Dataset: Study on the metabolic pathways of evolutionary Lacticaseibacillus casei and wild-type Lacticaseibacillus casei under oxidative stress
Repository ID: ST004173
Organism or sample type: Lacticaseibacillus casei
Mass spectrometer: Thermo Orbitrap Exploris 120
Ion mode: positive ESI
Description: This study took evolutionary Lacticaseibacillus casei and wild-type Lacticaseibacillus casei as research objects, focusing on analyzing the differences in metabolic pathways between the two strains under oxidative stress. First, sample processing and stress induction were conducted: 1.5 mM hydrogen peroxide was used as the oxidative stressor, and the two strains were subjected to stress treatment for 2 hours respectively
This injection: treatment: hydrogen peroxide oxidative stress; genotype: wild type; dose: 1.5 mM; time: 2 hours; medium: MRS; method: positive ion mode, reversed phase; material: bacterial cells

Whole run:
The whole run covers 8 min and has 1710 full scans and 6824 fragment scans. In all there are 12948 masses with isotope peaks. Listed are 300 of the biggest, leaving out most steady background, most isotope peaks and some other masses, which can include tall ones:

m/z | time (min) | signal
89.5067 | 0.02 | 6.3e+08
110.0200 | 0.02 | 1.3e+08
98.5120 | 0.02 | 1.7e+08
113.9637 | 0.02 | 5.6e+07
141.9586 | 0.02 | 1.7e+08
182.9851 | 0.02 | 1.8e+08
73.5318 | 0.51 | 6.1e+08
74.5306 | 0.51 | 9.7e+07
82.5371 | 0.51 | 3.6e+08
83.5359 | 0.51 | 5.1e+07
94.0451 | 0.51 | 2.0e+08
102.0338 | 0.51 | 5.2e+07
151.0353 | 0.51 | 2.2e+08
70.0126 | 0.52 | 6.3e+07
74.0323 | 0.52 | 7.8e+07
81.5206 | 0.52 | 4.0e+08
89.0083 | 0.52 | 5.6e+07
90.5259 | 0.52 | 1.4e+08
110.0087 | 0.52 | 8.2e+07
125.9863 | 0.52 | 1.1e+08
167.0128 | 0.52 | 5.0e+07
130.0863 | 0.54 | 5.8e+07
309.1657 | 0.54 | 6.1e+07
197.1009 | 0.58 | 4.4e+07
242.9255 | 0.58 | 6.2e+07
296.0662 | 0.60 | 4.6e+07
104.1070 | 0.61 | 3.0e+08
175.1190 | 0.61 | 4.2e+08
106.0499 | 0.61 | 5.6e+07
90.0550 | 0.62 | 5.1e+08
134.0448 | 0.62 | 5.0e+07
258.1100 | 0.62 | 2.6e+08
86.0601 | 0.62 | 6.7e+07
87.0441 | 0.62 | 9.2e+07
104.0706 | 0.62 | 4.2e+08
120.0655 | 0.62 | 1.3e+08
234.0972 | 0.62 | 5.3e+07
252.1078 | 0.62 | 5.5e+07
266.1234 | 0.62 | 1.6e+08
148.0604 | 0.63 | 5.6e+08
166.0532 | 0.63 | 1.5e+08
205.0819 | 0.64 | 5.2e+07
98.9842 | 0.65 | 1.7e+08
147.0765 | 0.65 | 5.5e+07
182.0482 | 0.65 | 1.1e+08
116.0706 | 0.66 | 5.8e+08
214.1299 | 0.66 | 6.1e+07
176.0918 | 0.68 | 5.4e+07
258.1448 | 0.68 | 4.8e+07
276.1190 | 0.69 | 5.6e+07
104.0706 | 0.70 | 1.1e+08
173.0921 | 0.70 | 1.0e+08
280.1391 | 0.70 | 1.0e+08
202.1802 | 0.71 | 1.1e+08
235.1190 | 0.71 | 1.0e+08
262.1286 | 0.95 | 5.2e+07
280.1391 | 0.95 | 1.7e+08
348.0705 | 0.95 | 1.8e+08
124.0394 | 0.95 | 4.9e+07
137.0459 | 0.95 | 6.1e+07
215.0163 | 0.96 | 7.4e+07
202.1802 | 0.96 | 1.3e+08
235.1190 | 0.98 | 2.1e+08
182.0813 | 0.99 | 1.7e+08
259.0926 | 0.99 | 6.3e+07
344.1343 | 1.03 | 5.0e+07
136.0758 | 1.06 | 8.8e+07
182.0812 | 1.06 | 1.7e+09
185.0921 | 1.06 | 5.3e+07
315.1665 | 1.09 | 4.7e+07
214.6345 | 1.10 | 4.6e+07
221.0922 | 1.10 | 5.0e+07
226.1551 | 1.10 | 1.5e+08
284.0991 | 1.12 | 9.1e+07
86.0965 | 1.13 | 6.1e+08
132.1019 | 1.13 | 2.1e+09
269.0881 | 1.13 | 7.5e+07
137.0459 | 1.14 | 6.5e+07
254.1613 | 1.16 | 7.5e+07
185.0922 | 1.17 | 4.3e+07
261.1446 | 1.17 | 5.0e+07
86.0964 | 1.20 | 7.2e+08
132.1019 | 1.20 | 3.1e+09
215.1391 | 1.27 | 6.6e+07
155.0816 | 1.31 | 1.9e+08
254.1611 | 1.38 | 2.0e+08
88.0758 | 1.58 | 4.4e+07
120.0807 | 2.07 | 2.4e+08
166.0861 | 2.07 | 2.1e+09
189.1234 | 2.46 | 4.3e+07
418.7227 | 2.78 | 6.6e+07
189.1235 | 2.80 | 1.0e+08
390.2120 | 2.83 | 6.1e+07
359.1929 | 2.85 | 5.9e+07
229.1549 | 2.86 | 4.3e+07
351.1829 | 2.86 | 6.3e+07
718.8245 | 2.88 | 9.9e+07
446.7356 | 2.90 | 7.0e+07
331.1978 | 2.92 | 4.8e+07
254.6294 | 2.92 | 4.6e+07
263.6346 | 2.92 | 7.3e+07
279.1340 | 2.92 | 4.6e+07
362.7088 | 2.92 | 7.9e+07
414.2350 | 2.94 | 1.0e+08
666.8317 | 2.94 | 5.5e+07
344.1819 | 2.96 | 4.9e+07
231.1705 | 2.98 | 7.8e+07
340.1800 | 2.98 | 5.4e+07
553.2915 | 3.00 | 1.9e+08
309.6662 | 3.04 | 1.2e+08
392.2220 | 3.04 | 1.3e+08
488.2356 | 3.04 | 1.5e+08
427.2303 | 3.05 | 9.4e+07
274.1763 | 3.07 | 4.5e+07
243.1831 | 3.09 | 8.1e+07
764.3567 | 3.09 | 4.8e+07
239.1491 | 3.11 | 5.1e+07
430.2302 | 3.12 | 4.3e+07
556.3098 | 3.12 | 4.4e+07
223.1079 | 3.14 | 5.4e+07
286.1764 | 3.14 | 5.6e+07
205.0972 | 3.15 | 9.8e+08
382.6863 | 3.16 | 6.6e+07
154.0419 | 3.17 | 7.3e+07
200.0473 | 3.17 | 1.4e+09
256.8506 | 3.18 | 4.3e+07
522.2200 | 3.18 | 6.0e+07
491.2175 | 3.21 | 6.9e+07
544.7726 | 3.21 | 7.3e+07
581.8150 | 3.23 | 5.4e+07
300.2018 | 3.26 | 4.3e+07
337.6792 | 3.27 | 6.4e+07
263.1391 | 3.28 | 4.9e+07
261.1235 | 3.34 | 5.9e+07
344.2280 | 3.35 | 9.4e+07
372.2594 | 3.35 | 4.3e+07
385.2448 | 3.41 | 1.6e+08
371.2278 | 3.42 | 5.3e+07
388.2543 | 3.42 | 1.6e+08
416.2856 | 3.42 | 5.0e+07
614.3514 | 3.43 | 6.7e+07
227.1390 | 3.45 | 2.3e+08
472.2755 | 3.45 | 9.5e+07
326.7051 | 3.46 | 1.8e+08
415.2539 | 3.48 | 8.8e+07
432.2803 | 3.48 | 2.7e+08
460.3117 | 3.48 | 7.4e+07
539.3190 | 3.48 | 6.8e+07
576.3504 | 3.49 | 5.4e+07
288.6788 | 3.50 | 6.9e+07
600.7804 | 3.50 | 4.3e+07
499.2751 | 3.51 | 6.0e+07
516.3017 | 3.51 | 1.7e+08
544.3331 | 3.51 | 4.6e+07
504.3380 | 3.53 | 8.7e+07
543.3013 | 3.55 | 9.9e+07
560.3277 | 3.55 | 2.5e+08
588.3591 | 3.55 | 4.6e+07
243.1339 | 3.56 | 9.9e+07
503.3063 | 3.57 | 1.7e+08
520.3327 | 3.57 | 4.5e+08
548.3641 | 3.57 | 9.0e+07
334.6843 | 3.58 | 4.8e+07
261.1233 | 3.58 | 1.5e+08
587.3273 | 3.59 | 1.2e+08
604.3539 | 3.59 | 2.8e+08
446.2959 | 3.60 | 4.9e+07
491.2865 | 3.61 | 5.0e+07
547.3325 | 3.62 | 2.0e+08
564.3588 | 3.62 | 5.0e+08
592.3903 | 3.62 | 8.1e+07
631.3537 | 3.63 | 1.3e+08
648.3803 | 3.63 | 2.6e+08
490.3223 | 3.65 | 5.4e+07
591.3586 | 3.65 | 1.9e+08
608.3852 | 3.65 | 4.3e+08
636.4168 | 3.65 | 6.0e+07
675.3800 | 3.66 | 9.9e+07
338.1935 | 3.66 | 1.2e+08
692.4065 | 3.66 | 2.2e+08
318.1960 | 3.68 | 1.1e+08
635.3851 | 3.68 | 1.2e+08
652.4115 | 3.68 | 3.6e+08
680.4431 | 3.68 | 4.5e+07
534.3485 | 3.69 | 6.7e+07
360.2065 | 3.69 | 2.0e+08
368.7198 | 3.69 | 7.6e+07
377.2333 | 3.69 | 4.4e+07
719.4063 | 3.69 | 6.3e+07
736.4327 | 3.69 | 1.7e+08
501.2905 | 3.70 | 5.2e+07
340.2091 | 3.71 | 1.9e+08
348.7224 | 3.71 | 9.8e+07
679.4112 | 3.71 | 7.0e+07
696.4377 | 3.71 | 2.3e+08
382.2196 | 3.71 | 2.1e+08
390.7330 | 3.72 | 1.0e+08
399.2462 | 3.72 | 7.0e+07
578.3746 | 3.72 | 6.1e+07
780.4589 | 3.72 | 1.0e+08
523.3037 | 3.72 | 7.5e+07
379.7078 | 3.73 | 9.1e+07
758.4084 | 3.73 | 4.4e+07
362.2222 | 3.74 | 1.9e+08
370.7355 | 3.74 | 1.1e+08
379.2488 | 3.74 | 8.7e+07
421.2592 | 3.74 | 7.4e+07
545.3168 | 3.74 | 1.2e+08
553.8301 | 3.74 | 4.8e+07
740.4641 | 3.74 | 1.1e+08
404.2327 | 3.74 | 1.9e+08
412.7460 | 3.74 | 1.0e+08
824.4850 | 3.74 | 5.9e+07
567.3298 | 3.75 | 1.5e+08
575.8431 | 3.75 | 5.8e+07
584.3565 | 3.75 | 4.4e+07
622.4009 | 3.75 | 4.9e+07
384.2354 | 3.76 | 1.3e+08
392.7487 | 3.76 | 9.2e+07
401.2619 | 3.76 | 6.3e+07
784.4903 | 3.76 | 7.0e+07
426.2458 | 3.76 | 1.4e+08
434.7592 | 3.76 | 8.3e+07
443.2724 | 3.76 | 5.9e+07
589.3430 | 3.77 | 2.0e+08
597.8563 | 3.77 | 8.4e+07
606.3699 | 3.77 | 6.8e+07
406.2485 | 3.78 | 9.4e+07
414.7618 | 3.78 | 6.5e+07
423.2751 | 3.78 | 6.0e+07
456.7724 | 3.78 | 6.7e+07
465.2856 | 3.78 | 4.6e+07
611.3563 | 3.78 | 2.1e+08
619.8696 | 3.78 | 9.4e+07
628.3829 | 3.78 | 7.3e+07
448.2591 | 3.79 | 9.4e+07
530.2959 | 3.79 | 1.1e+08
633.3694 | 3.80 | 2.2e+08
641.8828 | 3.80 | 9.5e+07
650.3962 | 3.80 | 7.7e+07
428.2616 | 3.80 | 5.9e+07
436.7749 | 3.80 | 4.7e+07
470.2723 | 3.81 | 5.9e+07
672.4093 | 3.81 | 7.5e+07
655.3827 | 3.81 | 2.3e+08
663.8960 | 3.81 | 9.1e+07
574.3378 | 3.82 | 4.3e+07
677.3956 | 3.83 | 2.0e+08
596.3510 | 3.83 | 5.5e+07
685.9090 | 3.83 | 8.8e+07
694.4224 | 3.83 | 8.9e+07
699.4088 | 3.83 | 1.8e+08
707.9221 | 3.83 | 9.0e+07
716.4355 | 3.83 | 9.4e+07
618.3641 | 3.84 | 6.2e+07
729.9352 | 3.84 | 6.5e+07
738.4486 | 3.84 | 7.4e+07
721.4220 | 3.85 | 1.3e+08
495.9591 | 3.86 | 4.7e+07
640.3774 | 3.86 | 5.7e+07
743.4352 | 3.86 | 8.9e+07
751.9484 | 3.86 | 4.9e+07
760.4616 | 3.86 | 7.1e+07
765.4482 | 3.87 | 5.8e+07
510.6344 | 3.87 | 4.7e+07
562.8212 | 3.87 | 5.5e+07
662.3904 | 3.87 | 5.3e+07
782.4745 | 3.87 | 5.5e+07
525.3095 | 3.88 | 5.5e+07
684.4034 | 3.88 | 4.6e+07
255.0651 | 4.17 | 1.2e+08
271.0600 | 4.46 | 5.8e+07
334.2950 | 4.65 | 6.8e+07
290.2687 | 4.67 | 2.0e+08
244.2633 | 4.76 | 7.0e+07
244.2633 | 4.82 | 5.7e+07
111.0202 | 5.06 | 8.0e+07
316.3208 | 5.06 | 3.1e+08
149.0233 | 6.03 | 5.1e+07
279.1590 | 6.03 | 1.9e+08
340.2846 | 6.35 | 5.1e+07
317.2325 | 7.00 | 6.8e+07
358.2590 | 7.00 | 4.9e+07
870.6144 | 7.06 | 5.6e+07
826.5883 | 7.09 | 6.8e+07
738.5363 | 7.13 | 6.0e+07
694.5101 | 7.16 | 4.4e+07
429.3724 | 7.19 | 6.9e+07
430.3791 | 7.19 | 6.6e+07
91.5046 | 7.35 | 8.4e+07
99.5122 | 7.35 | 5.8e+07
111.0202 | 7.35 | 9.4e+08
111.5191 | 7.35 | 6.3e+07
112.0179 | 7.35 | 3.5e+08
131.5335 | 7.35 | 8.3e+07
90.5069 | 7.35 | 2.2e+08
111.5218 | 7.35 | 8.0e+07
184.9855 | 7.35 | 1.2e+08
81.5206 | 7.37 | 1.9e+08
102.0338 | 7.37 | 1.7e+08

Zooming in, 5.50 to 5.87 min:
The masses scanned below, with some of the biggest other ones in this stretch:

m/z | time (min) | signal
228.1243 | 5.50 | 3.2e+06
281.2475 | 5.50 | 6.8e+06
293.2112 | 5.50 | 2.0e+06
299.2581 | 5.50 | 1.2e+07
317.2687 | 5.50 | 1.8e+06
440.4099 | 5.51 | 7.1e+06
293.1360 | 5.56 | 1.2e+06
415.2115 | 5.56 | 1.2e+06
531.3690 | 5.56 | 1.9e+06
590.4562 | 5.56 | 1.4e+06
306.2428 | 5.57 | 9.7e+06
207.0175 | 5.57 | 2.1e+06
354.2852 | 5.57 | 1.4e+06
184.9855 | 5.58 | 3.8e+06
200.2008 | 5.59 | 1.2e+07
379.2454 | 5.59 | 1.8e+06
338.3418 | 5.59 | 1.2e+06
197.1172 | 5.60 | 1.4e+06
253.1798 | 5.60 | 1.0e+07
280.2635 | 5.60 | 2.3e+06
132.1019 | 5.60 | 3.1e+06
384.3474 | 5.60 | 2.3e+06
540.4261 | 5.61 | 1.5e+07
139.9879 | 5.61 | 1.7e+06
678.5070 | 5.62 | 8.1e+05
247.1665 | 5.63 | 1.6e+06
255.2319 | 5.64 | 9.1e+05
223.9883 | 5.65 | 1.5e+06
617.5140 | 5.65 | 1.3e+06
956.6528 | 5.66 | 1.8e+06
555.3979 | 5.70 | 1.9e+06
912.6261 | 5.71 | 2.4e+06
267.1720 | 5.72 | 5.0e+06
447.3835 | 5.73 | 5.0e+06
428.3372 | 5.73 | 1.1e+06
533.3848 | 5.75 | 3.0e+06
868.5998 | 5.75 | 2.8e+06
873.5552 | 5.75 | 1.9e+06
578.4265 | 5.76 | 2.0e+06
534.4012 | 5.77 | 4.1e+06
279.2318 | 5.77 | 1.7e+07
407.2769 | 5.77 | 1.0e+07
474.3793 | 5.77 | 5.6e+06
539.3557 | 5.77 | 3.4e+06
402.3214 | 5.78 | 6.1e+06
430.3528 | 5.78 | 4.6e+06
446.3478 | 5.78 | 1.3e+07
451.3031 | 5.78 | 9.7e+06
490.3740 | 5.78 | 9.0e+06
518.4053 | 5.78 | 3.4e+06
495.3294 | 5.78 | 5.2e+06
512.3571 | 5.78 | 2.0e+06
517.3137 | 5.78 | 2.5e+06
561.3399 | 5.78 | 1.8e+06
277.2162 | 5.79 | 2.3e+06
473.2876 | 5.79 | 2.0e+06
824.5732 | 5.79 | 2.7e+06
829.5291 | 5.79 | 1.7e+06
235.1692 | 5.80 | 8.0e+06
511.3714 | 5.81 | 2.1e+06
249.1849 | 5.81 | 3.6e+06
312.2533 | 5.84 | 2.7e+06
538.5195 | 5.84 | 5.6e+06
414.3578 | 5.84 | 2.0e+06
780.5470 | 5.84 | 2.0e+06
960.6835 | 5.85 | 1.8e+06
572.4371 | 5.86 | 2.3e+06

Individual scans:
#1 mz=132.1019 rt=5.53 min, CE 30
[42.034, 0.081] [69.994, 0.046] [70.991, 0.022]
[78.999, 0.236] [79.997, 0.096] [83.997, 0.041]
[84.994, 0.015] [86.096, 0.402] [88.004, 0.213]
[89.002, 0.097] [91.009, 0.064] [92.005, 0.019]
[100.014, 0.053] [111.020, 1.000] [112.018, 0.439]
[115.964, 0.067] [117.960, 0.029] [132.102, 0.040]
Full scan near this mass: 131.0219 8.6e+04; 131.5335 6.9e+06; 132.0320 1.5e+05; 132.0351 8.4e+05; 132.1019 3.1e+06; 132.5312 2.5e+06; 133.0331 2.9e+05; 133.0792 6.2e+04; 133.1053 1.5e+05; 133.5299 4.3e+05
The ion is C6H14NO2+. Much of the strong signal is not assigned to this ion. The spectrum may be mixed.

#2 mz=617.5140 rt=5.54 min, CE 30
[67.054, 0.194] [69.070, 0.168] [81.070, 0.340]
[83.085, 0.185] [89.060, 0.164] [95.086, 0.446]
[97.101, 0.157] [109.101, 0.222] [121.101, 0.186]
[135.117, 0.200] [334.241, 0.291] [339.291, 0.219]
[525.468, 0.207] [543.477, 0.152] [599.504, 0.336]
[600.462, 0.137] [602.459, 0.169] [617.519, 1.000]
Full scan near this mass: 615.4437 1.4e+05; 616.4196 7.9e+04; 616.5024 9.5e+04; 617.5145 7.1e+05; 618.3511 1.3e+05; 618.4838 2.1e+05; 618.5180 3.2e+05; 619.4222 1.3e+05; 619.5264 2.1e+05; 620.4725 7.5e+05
Losses from the precursor: H2O to 599.504. Small ions: 135.117 C10H15+, 121.101 C9H13+, 109.101 C8H13+, 97.101 C7H13+, 95.086 C7H11+, 89.060 C4H9O2+, 83.085 C6H11+, 81.070 C6H9+, 69.070 C5H9+, 67.054 C5H7+. Often a marker: 89.060 (polyethylene glycol unit); isomers are possible. Formula: undetermined. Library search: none.

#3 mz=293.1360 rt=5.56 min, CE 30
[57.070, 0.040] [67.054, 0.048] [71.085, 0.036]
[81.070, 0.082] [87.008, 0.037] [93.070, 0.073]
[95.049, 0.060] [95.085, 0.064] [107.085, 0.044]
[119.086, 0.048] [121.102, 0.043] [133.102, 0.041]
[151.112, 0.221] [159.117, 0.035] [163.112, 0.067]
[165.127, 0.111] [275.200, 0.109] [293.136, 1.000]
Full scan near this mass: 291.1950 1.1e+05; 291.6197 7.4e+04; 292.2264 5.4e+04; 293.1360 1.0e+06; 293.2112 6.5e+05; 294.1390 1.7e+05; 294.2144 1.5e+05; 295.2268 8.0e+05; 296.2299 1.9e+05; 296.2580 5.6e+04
Ion formula probably C14H22NaO5+. The call may need more than this one scan. (p = 0.57).
Annotated peaks: 293.136 C14H22NaO5+ (precursor); 165.127 C11H17O+; 163.112 C11H15O+; 159.117 C12H15+; 151.112 C10H15O+; 133.102 C10H13+; 121.102 C9H13+; 119.086 C9H11+; 107.085 C8H11+; 95.085 C7H11+; 95.049 C6H7O+; 93.070 C7H9+; 87.008 C3H3O3+; 81.070 C6H9+; 71.085 C5H11+; 67.054 C5H7+; 57.070 C4H9+

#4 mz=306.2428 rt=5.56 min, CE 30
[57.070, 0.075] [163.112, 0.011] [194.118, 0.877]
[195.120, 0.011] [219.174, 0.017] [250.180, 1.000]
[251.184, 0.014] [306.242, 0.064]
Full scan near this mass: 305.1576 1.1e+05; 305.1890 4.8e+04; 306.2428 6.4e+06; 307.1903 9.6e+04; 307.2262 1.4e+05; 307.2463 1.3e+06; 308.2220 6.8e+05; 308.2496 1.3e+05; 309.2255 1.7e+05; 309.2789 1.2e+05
The ion is C19H32NO2+. (p = 1.00). Likely class: Benzene and substituted derivatives.
Annotated peaks: 306.242 C19H32NO2+ (precursor); 250.180 C15H24NO2+; 194.118 C11H16NO2+; 57.070 C4H9+

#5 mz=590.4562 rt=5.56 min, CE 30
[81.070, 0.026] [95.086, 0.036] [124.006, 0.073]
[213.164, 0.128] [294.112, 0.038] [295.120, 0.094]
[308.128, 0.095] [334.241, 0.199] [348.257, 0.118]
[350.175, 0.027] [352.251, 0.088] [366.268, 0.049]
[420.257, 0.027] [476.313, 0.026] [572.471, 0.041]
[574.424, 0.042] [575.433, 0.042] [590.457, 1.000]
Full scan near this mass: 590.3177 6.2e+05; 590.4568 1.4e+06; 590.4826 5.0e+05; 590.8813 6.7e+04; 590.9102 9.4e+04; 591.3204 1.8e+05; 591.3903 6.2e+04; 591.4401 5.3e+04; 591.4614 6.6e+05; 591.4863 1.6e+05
Small ions: 95.086 C7H11+, 81.070 C6H9+. Formula: undetermined. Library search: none.

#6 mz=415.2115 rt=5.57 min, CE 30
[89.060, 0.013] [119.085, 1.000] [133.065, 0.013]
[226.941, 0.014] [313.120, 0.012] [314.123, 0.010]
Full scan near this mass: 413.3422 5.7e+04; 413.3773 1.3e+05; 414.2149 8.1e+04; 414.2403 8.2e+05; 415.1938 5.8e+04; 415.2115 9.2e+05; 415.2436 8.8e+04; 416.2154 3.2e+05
Ion formula probably C24H31O6+. (p = 0.82).
Annotated peaks: 119.085 C9H11+
Chance of each structure for C24H32O7 [M+H-H2O]+: Schizandrin, COc1cc2c(c(OC)c1OC)-c1c(cc(OC)c(OC)c1OC)CC(C)(O)C(C)C2 (22%); not listed (78%)

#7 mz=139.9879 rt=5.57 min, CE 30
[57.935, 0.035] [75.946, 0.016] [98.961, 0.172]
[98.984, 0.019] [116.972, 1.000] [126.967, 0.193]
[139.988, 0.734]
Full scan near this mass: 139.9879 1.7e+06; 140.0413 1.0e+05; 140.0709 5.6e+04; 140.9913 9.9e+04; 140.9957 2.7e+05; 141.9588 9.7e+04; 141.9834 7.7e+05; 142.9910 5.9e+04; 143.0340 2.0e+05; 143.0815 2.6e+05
Likely inorganic or metal-containing ion. (p = 0.80)

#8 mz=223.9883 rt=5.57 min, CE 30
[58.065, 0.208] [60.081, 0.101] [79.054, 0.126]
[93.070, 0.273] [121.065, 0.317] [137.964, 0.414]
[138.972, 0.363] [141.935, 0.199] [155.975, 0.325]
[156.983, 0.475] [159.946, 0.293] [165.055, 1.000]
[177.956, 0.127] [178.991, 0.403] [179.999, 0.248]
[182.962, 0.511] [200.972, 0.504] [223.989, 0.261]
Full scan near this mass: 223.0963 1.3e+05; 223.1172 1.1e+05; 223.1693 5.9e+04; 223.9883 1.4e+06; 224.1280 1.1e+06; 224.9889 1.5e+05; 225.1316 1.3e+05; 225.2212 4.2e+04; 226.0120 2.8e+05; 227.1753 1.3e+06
Likely iron adduct ion: FeC7H8N2O3+. (p = 0.87)

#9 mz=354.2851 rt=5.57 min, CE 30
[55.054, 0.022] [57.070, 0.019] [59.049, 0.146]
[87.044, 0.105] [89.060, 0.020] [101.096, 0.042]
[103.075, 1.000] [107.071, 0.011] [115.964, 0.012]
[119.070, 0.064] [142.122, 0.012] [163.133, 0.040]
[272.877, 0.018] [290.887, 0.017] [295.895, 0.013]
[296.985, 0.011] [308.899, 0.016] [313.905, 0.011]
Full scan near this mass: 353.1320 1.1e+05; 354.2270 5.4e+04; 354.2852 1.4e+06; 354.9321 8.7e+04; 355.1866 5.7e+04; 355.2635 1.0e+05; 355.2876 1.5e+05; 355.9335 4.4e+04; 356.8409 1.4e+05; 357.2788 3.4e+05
Ion C17H40NO6+, likely [M+NH4]+ of C17H36O6; structure open. (p = 0.94).
Annotated peaks: 163.133 C8H19O3+; 119.070 C5H11O3+; 103.075 C5H11O2+; 101.096 C6H13O+; 87.044 C4H7O2+; 59.049 C3H7O+
Chance of each structure for C17H36O6 [M+NH4]+: CCCCOCCOCCOCOCCOCCOCCCC (42%); not listed (58%)

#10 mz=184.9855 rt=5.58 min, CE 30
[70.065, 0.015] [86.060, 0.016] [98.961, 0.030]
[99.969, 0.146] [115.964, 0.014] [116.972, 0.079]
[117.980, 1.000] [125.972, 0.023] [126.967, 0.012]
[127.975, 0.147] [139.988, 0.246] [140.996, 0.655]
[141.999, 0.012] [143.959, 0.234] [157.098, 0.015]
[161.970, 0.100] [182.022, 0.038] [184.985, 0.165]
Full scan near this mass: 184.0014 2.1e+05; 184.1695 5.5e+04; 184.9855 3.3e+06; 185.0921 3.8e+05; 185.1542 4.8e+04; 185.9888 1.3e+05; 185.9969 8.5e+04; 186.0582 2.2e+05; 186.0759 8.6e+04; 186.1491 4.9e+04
Likely inorganic or metal-containing ion. (p = 0.80)

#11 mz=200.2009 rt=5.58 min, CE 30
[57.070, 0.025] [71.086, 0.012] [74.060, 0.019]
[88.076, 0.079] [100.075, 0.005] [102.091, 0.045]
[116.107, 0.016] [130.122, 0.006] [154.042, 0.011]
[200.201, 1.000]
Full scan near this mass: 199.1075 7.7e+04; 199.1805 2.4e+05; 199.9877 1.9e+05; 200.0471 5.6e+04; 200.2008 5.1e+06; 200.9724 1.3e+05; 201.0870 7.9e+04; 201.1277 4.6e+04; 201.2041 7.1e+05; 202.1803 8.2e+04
Likely Dodecanamide, CCCCCCCCCCCC(N)=O or a close isomer (C12H25NO, [M+H]+). (p = 0.80).
Annotated peaks: 200.201 C12H26NO+ (precursor); 130.122 C7H16NO+; 116.107 C6H14NO+; 102.091 C5H12NO+; 100.075 C5H10NO+; 88.076 C4H10NO+; 74.060 C3H8NO+; 71.086 C5H11+; 57.070 C4H9+

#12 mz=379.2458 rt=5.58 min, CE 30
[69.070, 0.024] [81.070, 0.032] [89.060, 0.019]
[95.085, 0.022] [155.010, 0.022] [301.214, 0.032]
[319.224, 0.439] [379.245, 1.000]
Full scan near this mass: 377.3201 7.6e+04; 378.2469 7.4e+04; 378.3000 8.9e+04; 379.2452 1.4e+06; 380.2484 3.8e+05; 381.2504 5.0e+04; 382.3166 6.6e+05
Ion C20H36NaO5+, likely [M+Na]+ of C20H36O5; structure open. (p = 0.94).
Annotated peaks: 379.245 C20H36NaO5+ (precursor); 319.224 C18H32NaO3+; 301.214 C18H30NaO2+; 95.085 C7H11+; 81.070 C6H9+; 69.070 C5H9+
Chance of each structure for C20H36O5 [M+Na]+: CCCCCCCCCCCCC(O)C1(O)C(O)C=CC1OC(C)=O (13%); CCCCCCCCCCCCC(OC(C)=O)C1(O)C(O)C=CC1O (10%); not listed (77%)

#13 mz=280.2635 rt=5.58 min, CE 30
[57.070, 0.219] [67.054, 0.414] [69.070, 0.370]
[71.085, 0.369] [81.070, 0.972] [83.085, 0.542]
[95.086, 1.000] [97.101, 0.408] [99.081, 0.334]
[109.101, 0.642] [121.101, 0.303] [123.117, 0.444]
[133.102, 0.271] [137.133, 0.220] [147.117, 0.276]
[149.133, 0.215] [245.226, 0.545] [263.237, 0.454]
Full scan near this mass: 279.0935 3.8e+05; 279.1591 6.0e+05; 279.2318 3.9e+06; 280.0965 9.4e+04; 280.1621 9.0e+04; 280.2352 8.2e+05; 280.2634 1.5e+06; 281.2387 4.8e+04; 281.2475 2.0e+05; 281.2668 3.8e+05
Probably FA 18:2 amide, C18H33NO, as [M+H]+. (p = 0.75).
Annotated peaks: 263.237 C18H31O+; 245.226 C18H29+; 149.133 C11H17+; 147.117 C11H15+; 137.133 C10H17+; 133.102 C10H13+; 123.117 C9H15+; 121.101 C9H13+; 109.101 C8H13+; 99.081 C6H11O+; 97.101 C7H13+; 95.086 C7H11+; 83.085 C6H11+; 81.070 C6H9+; 71.085 C5H11+; 69.070 C5H9+; 67.054 C5H7+; 57.070 C4H9+

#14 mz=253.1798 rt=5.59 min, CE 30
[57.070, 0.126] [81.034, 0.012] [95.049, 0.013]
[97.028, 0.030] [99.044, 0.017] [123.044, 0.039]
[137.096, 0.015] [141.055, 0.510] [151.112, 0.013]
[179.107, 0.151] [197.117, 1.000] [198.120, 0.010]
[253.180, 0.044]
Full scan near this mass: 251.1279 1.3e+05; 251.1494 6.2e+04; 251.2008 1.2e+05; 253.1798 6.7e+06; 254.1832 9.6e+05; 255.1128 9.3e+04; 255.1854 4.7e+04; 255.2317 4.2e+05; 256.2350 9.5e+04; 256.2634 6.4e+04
Ion C15H25O3+, likely [M+H]+ of C15H24O3; structure open. (p = 0.95).
Annotated peaks: 253.180 C15H25O3+ (precursor); 197.117 C11H17O3+; 179.107 C11H15O2+; 141.055 C7H9O3+; 57.070 C4H9+
Chance of each structure for C15H24O3 [M+H]+: 5,7-ditert-butyl-8-oxabicyclo[3.2.1]octane-3,6-dione, CC(C)(C)C1C(=O)C2(C(C)(C)C)CC(=O)CC1O2 (9%); CC(C)(C)CC(=O)C=CC=CC(=O)OC(C)(C)C (in silico) (4%); not listed (87%)

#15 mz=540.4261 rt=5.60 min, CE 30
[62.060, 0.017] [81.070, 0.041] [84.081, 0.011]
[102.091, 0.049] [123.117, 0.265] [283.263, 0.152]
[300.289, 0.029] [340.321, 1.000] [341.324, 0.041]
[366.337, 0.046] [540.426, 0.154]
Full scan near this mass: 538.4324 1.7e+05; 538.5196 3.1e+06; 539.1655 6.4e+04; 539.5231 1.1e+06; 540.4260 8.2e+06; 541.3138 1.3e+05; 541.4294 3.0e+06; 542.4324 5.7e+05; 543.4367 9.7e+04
The ion is C31H58NO6+. (p = 0.96).
Annotated peaks: 540.426 C31H58NO6+ (precursor); 366.337 C23H44NO2+; 340.321 C21H42NO2+; 283.263 C18H35O2+; 123.117 C9H15+; 102.091 C5H12NO+; 81.070 C6H9+

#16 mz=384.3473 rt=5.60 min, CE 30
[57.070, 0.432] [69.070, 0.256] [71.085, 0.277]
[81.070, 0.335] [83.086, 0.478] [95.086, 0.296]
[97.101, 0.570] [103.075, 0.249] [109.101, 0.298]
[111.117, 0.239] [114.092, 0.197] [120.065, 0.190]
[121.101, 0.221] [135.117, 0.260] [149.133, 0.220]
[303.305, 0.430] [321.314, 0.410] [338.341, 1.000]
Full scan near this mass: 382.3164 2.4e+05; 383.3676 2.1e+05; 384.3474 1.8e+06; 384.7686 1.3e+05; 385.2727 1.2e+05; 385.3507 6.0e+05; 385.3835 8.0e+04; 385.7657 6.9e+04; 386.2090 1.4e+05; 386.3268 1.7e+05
Ion C23H46NO3+, likely [M+H]+ of C23H45NO3; structure open. (p = 0.94).
Annotated peaks: 338.341 C22H44NO+; 303.305 C22H39+; 149.133 C11H17+; 135.117 C10H15+; 121.101 C9H13+; 120.065 C4H10NO3+; 114.092 C6H12NO+; 111.117 C8H15+; 109.101 C8H13+; 103.075 C5H11O2+; 97.101 C7H13+; 95.086 C7H11+; 83.086 C6H11+; 81.070 C6H9+; 71.085 C5H11+; 69.070 C5H9+; 57.070 C4H9+
Chance of each structure for C23H45NO3 [M+H]+: 23-amino-23-oxotricosanoic acid, NC(=O)CCCCCCCCCCCCCCCCCCCCCC(=O)O (14%); not listed (86%)

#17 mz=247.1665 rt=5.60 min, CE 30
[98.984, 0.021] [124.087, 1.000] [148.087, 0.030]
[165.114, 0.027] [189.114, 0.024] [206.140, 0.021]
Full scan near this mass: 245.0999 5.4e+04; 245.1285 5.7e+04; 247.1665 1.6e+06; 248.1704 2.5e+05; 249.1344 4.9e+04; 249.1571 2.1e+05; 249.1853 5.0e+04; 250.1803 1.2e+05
Ion formula probably C12H19N6+. (p = 0.74).
Annotated peaks: 124.087 C6H10N3+

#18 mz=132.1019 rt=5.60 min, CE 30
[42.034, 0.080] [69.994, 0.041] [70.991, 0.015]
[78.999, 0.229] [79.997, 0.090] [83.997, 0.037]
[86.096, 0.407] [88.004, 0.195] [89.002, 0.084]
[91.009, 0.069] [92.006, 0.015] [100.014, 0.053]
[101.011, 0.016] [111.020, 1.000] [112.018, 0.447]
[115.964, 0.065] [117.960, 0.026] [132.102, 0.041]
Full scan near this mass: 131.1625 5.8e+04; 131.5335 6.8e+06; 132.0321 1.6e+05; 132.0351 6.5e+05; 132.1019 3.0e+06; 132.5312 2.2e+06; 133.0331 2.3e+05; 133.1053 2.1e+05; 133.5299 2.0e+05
The ion is C6H14NO2+. Much of the strong signal is not assigned to this ion. The spectrum may be mixed.

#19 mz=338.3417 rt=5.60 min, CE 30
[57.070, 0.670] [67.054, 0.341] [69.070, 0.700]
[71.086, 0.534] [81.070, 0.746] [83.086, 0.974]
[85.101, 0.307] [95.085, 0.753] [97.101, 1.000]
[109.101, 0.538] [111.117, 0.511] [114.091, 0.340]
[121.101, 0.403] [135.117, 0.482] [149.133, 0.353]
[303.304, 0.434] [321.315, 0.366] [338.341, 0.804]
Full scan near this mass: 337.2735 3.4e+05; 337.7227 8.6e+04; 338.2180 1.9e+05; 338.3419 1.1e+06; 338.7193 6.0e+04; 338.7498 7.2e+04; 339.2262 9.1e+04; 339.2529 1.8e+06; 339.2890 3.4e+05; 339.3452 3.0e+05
Comes out with scan 16, whose fragments include this mass, so it may be a piece broken off in the ion source. From this scan alone: The ion is C22H44NO+. (p = 1.00). Likely class: Fatty Acyls. Possibly formed in the source.
Annotated peaks: 338.341 C22H44NO+ (precursor); 321.315 C22H41O+; 303.304 C22H39+; 149.133 C11H17+; 135.117 C10H15+; 121.101 C9H13+; 114.091 C6H12NO+; 111.117 C8H15+; 109.101 C8H13+; 97.101 C7H13+; 95.085 C7H11+; 85.101 C6H13+; 83.086 C6H11+; 81.070 C6H9+; 71.086 C5H11+; 69.070 C5H9+; 67.054 C5H7+; 57.070 C4H9+

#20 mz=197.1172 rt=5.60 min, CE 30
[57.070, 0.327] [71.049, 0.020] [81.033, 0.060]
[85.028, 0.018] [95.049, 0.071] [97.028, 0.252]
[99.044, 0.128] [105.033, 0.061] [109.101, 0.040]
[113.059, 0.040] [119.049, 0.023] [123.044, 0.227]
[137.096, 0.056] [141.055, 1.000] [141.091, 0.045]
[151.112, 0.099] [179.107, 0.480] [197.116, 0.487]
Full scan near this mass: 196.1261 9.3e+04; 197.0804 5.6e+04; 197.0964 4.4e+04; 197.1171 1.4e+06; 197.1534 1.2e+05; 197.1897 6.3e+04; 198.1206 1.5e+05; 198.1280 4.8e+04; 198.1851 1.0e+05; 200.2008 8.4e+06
Comes out with scan 14, which has this ion among its fragments, so it may be a piece formed before the scan. Going by this scan only: The ion is C11H17O3+. (p = 1.00).
Annotated peaks: 197.116 C11H17O3+ (precursor); 179.107 C11H15O2+; 151.112 C10H15O+; 141.091 C8H13O2+; 141.055 C7H9O3+; 137.096 C9H13O+; 123.044 C7H7O2+; 113.059 C6H9O2+; 105.033 C7H5O+; 99.044 C5H7O2+; 97.028 C5H5O2+; 95.049 C6H7O+; 81.033 C5H5O+; 57.070 C4H9+

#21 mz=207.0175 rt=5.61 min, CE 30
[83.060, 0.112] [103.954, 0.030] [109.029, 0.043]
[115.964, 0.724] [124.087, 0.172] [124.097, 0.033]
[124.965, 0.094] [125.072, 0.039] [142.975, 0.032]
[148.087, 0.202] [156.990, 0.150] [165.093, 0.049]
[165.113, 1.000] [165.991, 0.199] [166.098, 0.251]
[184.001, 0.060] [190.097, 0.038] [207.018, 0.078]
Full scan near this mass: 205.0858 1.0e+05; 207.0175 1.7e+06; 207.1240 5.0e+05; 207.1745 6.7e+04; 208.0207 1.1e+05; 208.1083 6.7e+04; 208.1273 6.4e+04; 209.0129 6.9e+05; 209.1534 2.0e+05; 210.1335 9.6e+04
Small ions: 83.060 C4H7N2+. Formula: undetermined. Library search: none.

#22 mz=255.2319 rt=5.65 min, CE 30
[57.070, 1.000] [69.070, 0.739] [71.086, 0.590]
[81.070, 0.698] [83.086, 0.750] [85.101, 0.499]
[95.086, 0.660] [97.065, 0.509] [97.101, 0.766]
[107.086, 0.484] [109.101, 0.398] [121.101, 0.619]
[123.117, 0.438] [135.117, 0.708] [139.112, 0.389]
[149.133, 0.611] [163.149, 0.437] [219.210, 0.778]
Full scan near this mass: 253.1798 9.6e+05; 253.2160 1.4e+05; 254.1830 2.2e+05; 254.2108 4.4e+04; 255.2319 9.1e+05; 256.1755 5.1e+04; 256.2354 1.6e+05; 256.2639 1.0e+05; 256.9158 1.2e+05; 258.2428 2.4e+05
The ion is C16H31O2+. (p = 1.00).
Annotated peaks: 219.210 C16H27+; 139.112 C9H15O+; 135.117 C10H15+; 123.117 C9H15+; 121.101 C9H13+; 109.101 C8H13+; 107.086 C8H11+; 97.101 C7H13+; 97.065 C6H9O+; 95.086 C7H11+; 85.101 C6H13+; 83.086 C6H11+; 81.070 C6H9+; 71.086 C5H11+; 69.070 C5H9+; 57.070 C4H9+

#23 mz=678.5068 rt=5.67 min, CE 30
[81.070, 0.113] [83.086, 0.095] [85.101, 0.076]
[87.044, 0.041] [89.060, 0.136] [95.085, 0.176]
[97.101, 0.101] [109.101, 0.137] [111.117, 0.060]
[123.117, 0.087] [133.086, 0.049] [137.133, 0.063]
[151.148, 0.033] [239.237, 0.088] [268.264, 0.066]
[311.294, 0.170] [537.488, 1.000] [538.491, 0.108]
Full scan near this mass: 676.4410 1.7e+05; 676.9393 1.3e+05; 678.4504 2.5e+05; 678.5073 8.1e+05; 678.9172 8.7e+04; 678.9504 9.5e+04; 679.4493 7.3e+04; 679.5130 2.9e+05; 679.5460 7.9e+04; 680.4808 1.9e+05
Lipid: PE 31:0 (C36H72NO8P, [M+H]+).
Annotated peaks: 537.488 C34H65O4+; 311.294 C20H39O2+; 268.264 C17H34NO+; 239.237 C16H31O+; 137.133 C10H17+; 123.117 C9H15+; 111.117 C8H15+; 109.101 C8H13+; 97.101 C7H13+; 95.085 C7H11+; 87.044 C4H7O2+; 85.101 C6H13+; 83.086 C6H11+; 81.070 C6H9+

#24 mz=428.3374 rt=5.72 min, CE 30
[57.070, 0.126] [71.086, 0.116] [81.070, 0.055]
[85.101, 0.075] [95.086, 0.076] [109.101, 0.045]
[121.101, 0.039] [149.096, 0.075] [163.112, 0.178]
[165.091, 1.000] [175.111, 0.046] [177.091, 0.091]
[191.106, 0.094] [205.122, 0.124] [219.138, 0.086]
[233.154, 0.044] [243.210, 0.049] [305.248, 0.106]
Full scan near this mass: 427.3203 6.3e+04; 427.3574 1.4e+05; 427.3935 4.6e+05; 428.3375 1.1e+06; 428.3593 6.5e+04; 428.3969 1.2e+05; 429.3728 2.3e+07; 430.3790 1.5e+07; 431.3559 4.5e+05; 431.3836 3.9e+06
The ion is best explained as C24H46NO5+.
Annotated peaks: 233.154 C15H21O2+; 219.138 C14H19O2+; 205.122 C13H17O2+; 191.106 C12H15O2+; 177.091 C11H13O2+; 175.111 C12H15O+; 165.091 C10H13O2+; 163.112 C11H15O+; 149.096 C10H13O+; 109.101 C8H13+; 95.086 C7H11+; 85.101 C6H13+; 81.070 C6H9+; 71.086 C5H11+; 57.070 C4H9+

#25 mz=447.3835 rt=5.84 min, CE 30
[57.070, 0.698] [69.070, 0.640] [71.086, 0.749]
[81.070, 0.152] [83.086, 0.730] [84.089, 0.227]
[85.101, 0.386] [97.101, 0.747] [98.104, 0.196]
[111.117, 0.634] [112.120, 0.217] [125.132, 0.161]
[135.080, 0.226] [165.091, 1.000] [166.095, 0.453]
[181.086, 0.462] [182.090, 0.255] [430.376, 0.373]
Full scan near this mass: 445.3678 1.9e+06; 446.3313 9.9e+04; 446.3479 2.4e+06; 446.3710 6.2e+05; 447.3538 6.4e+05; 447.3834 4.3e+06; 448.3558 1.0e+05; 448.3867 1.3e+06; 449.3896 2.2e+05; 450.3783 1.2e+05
The ion is C29H51O3+. (p = 1.00).
Annotated peaks: 181.086 C10H13O3+; 165.091 C10H13O2+; 135.080 C9H11O+; 125.132 C9H17+; 111.117 C8H15+; 97.101 C7H13+; 85.101 C6H13+; 83.086 C6H11+; 81.070 C6H9+; 71.086 C5H11+; 69.070 C5H9+; 57.070 C4H9+

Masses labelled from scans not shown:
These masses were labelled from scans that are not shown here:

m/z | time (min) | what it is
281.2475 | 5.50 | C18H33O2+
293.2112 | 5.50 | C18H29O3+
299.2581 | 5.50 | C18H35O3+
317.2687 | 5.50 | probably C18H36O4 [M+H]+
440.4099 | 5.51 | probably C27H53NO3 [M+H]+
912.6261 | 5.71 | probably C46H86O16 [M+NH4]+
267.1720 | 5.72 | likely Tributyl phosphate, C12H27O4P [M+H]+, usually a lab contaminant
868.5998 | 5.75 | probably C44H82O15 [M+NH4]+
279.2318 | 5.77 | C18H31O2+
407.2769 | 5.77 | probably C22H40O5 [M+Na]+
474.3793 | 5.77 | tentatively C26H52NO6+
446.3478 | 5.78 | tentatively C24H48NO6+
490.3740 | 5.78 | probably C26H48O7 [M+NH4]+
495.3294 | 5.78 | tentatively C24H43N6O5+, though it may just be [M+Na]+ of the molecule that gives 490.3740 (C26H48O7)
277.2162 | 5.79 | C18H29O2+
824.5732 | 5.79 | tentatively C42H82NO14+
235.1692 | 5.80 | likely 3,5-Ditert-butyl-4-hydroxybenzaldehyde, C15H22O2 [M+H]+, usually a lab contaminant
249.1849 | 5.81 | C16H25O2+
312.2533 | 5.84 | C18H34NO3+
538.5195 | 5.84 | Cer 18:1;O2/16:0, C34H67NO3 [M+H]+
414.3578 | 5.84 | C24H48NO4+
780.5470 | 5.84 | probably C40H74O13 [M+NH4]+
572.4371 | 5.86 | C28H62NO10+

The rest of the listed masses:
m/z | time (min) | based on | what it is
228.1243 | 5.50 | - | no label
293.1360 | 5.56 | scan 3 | tentatively C14H22NaO5+
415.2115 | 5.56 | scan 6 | tentatively C24H31O6+
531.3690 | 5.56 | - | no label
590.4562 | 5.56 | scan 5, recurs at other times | no label (perhaps background, or a peak's tail)
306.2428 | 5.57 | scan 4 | C19H32NO2+
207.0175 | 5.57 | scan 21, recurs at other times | no label (perhaps background, or a peak's tail)
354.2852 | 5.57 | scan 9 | probably C17H36O6 [M+NH4]+
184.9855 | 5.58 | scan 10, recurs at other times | probably an inorganic or metal-containing ion (perhaps background, or a peak's tail)
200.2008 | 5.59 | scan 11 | likely Dodecanamide or an isomer, C12H25NO [M+H]+, usually a lab contaminant
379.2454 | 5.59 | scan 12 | probably C20H36O5 [M+Na]+
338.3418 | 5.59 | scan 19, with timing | C22H44NO+, probably an in-source fragment of the molecule that gives 384.3474 (C23H45NO3)
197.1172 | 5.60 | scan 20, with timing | C11H17O3+, probably an in-source fragment of the molecule that gives 253.1798 (C15H24O3)
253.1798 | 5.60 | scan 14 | probably C15H24O3 [M+H]+
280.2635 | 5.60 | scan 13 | likely FA 18:2 amide, C18H33NO [M+H]+
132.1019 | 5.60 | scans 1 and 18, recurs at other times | probably C6H14NO2+ (the spectrum may be mixed) (perhaps background, or a peak's tail)
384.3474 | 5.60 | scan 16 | probably C23H45NO3 [M+H]+
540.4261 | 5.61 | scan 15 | C31H58NO6+
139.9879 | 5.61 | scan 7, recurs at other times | probably an inorganic or metal-containing ion (perhaps background, or a peak's tail)
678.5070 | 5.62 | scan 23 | PE 31:0, C36H72NO8P [M+H]+
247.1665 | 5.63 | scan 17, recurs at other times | tentatively C12H19N6+ (perhaps background, or a peak's tail)
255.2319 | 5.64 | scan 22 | C16H31O2+
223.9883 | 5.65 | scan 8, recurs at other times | probably an iron adduct ion (perhaps background, or a peak's tail)
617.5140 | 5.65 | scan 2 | no label
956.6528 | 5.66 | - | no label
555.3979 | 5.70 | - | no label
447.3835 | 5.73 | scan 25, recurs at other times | C29H51O3+ (perhaps background, or a peak's tail)
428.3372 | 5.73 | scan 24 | C24H46NO5+
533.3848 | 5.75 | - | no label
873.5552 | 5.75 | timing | probably [M+Na]+ of the molecule that gives 868.5998 (C44H82O15)
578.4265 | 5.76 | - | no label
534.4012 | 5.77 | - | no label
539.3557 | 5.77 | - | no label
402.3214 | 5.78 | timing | probably [M+NH4]+ of the molecule that gives 407.2769 (C22H40O5)
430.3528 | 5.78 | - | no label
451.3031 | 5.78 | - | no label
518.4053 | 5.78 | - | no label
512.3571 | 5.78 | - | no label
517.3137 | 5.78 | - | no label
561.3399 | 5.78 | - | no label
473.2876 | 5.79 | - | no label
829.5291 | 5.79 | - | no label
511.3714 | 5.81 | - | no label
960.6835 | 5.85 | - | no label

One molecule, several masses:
- At 5.60 min, 2 masses probably come from one molecule, C15H24O3: 253.1798 [M+H]+ and 197.1172 fragment.
- At 5.60 min, 2 masses probably come from one molecule, C23H45NO3: 384.3474 [M+H]+ and 338.3418 fragment.
- At 5.75 min, 2 masses probably come from one molecule, C44H82O15: 868.5998 [M+NH4]+ and 873.5552 [M+Na]+.
- At 5.77 min, 2 masses probably come from one molecule, C22H40O5: 407.2769 [M+Na]+ and 402.3214 [M+NH4]+.